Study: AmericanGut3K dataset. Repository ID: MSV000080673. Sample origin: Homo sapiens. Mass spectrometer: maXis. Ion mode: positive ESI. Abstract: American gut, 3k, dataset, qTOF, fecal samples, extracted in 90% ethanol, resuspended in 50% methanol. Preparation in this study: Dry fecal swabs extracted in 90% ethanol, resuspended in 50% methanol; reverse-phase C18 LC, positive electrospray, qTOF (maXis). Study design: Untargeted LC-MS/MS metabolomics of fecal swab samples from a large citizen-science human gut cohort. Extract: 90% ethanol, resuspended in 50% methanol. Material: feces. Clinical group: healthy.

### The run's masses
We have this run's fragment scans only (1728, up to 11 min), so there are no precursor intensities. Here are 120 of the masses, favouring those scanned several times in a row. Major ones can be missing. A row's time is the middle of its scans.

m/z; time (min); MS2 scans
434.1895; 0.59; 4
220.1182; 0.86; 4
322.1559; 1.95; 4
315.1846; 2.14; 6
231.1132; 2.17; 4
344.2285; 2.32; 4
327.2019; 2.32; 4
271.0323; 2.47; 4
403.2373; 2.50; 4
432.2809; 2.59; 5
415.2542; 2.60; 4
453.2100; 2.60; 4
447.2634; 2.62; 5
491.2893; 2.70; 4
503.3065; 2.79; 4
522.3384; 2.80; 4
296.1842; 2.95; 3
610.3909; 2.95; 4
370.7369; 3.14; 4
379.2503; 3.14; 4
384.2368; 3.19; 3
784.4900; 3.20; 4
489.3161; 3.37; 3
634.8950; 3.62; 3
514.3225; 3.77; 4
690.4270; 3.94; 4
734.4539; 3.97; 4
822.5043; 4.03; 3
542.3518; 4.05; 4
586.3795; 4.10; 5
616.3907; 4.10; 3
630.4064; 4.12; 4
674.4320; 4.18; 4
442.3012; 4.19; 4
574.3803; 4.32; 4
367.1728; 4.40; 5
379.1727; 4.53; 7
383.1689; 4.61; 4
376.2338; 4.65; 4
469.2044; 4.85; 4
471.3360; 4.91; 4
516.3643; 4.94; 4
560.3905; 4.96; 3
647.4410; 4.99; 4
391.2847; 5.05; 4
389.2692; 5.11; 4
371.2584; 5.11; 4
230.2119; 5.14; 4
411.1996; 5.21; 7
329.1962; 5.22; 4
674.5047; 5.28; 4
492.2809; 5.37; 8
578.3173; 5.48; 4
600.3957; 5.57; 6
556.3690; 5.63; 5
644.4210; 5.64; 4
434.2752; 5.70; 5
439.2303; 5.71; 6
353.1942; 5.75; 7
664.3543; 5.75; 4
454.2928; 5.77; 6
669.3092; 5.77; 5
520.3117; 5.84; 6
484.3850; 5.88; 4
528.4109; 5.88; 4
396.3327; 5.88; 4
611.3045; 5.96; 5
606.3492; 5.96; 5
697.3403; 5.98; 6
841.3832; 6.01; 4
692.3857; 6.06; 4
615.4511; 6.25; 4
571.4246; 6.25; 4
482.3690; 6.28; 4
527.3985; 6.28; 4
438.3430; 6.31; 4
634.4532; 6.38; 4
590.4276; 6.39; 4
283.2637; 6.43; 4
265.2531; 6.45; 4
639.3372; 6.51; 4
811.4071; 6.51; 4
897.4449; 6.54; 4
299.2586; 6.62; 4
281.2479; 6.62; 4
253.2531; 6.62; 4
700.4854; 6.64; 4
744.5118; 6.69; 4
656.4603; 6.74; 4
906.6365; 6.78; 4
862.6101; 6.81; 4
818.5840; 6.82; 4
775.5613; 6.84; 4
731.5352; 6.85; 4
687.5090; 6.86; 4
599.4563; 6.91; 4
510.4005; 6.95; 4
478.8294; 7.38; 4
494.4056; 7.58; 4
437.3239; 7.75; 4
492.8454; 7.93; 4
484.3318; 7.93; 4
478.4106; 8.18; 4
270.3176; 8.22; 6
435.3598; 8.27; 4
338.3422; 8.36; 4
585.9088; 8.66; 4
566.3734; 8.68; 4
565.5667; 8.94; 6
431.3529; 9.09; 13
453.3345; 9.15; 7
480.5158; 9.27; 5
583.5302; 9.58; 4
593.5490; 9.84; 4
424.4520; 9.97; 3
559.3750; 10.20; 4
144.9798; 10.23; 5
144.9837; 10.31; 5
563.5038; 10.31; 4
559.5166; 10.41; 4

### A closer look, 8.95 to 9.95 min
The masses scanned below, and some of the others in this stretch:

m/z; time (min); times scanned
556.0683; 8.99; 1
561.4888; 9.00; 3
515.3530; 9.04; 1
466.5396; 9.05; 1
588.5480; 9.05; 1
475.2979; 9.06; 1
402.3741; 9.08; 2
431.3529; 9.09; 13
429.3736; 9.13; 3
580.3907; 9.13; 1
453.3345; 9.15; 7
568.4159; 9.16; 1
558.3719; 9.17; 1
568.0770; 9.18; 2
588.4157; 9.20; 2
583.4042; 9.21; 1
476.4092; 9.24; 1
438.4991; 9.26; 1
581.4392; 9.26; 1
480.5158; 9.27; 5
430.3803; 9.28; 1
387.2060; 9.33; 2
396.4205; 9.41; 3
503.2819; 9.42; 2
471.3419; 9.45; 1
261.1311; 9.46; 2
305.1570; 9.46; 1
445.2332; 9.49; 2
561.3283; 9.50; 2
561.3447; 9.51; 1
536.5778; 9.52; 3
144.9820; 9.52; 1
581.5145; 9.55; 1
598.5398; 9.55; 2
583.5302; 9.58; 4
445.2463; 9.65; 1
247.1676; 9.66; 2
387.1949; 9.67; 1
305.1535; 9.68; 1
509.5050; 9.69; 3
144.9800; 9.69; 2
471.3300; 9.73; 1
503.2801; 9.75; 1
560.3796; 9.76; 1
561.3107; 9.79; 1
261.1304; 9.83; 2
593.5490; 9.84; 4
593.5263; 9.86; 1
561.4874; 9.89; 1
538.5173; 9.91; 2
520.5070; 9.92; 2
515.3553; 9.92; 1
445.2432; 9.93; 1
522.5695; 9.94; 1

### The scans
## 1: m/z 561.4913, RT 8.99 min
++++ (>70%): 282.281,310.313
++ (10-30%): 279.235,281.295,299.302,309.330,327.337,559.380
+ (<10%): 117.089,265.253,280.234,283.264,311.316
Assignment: Tentative composition C36H65O4+. This scan alone may not settle the call. Some main peaks are unassigned, so the spectrum may be mixed.

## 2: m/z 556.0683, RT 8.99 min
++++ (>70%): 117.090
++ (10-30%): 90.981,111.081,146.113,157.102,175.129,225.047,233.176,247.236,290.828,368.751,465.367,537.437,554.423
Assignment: Small ions: 157.102 C12H13+, 111.081 C7H11O+.

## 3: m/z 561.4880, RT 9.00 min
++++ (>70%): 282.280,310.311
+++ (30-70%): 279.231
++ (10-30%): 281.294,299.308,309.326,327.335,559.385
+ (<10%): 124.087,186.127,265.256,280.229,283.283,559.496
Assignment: Tentative composition C36H65O4+. This scan alone may not settle the call. Some main peaks are unassigned, so the spectrum may be mixed.

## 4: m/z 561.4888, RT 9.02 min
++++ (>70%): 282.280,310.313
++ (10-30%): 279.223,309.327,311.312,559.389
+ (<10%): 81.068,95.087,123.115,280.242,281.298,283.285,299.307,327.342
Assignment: Tentative composition C36H65O4+. This scan alone may not settle the call. Some main peaks are unassigned, so the spectrum may be mixed.

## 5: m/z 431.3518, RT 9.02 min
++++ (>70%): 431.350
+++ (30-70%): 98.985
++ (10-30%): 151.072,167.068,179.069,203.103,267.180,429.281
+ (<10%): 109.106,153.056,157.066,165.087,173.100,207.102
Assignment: Tentative composition C28H47O3+. Some main peaks are unassigned, so the spectrum may be mixed.

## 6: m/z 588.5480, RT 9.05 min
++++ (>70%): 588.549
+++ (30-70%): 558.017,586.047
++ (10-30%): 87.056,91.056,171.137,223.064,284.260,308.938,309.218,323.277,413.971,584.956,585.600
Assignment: Small ions: 87.056 C3H7N2O+.

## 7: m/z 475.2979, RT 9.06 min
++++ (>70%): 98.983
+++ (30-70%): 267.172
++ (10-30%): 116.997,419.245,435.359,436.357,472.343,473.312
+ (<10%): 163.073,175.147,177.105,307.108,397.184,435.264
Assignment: Tentative composition C28H44O4P+. This scan alone may not settle the call.
Ranked candidates for C28H43O4P [M+H]+:
  CC(C)(C)CC(C)(C)c1ccc(OP(=O)(O)Oc2ccc(C(C)(C)CC(C)(C)C)cc2)cc1 12%
  bis(2,4-ditert-butylphenyl) hydrogen phosphate, CC(C)(C)c1ccc(OP(=O)(O)Oc2ccc(C(C)(C)C)cc2C(C)(C)C)c(C(C)(C)C)c1 4%
  none of these 84%
Fragment ions:
  98.983 = H4O4P+
  267.172 = C12H28O4P+
  307.108 = C16H20O4P+
  435.264 = C25H40O4P+ loss of C3H4

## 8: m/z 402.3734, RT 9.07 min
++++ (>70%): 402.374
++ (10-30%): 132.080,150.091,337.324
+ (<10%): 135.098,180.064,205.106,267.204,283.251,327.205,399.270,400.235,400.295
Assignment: Tentative composition C27H48NO+.

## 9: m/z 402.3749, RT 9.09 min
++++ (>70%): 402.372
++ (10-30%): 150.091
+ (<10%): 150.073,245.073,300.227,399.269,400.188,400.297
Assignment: Tentative composition C27H48NO+. This scan alone may not settle the call.

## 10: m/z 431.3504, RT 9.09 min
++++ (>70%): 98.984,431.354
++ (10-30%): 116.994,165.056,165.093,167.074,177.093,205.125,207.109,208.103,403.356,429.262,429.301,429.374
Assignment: Tentative composition C28H47O3+. This scan alone may not settle the call. Some main peaks are unassigned, so the spectrum may be mixed.

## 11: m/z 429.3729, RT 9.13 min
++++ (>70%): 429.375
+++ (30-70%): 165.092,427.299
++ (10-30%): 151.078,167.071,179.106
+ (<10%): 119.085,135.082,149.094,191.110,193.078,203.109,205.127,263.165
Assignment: Tentative composition C29H49O2+.

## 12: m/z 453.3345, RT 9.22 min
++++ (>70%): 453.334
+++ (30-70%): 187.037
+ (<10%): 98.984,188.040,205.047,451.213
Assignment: The ion is C30H45O3+. This scan alone may not settle the call.

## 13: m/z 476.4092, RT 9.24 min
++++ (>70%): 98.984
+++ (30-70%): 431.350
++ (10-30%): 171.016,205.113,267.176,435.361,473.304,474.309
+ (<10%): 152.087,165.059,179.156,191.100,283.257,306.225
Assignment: Tentative composition C30H54NO3+. Some main peaks are unassigned, so the spectrum may be mixed.

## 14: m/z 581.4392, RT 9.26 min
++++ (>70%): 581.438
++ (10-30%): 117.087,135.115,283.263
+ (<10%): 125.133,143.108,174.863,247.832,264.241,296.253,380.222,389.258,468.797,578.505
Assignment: Tentative composition C32H62NaO7+. This scan alone may not settle the call.

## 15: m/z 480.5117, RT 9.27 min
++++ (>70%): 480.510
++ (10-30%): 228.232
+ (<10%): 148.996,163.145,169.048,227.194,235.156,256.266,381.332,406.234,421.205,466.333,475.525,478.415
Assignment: Tentative composition C32H66NO+. This scan alone may not settle the call.

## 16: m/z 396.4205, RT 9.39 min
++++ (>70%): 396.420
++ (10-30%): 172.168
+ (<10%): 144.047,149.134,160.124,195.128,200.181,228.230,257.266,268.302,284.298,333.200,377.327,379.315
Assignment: Tentative composition C26H54NO+.

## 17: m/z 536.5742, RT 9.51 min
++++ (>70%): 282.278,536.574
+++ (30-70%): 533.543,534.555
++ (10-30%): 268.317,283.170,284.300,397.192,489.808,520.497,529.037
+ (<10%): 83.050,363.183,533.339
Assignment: Tentative composition C36H74NO+. This scan alone may not settle the call.

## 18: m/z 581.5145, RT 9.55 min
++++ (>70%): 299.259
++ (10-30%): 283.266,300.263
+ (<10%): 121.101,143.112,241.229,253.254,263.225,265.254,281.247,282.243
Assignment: Tentative composition C36H69O5+. This scan alone may not settle the call.
Fragment ions:
  121.101 = C9H13+
  281.247 = C18H33O2+
  299.259 = C18H35O3+

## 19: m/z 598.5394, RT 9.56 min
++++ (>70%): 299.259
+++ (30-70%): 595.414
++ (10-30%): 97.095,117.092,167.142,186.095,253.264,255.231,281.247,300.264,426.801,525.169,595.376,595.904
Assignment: Likely formula C36H68O5 ([M+NH4]+, ion C36H72NO5+).

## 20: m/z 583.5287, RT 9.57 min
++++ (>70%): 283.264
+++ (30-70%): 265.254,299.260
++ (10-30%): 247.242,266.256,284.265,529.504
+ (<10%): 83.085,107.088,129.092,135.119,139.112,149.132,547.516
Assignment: The ion is C36H71O5+. This scan alone may not settle the call.

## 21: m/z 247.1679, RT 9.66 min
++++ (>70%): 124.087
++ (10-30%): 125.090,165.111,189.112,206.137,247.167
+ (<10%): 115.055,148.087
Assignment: The ion is C12H19N6+. This scan alone may not settle the call.
Fragment ions:
  124.087 = C6H10N3+
  148.087 = C8H10N3+ loss of C4H9N3
  247.167 = precursor

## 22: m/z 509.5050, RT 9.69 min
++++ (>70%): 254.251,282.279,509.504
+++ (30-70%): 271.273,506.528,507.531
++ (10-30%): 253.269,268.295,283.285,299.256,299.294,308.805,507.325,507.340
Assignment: Tentative composition C32H65N2O2+. This scan alone may not settle the call.

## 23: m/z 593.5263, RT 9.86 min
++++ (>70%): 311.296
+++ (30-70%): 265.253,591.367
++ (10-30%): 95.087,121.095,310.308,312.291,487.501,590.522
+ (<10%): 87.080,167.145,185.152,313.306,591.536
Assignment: No annotation.

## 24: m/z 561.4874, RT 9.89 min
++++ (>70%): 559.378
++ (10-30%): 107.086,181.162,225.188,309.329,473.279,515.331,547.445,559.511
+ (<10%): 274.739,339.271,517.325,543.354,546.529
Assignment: Tentative composition C36H65O4+. This scan alone may not settle the call.

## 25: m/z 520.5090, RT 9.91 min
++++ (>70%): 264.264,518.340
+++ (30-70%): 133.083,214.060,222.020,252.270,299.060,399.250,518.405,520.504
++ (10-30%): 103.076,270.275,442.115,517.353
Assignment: Tentative composition C34H66NO2+. Some main peaks are unassigned, so the spectrum may be mixed.

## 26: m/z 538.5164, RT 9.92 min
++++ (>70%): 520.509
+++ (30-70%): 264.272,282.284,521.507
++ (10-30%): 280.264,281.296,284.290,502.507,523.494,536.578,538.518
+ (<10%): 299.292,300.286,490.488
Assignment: Probably Cer 34:1;O2, C34H67NO3, as [M+H]+. Some main peaks are unassigned, so the spectrum may be mixed.

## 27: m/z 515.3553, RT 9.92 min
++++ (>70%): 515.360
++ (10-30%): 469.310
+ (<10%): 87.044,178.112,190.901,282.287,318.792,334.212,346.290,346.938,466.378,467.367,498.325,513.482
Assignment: Tentative composition C28H51O8+. This scan alone may not settle the call.

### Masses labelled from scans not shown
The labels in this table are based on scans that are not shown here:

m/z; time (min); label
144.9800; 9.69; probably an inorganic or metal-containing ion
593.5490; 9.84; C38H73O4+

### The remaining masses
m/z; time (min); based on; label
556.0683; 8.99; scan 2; unlabelled
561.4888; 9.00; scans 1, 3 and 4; tentatively C36H65O4+ (the spectrum may be mixed)
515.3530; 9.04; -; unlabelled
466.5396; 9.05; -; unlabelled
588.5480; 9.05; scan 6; unlabelled
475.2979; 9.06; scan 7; tentatively C28H44O4P+
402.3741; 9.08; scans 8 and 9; tentatively C27H48NO+
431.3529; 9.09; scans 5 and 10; tentatively C28H47O3+ (the spectrum may be mixed)
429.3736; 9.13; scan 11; tentatively C29H49O2+
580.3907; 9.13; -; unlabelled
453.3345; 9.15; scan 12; probably C30H45O3+
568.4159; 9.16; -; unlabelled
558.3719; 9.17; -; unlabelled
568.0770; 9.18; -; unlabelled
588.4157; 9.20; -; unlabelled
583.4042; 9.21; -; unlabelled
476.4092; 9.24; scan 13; tentatively C30H54NO3+ (the spectrum may be mixed)
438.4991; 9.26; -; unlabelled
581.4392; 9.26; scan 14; tentatively C32H62NaO7+
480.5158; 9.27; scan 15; tentatively C32H66NO+
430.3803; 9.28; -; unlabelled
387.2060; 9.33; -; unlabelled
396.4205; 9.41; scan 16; tentatively C26H54NO+
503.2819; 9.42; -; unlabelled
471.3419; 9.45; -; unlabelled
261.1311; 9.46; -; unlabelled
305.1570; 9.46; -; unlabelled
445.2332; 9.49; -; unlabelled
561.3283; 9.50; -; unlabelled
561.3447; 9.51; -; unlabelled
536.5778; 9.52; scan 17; tentatively C36H74NO+
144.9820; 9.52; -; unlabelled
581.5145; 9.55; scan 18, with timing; probably [M+H]+ of the molecule that gives 598.5398 (C36H68O5)
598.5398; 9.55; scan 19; probably C36H68O5 [M+NH4]+
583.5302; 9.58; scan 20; probably C36H71O5+
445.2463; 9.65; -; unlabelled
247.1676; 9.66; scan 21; probably C12H19N6+
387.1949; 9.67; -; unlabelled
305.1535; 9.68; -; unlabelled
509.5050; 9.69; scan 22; tentatively C32H65N2O2+
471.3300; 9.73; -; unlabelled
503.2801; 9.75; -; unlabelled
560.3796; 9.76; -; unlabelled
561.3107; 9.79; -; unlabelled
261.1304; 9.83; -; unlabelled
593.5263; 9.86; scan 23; unlabelled
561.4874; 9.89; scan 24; tentatively C36H65O4+
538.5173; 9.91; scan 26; likely Cer 34:1;O2, C34H67NO3 [M+H]+ (the spectrum may be mixed)
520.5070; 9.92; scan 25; tentatively C34H66NO2+ (the spectrum may be mixed)
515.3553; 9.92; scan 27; tentatively C28H51O8+
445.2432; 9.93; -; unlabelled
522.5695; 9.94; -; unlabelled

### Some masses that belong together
- At 9.55 min, 2 masses probably come from one molecule, C36H68O5: 598.5398 [M+NH4]+ and 581.5145 [M+H]+.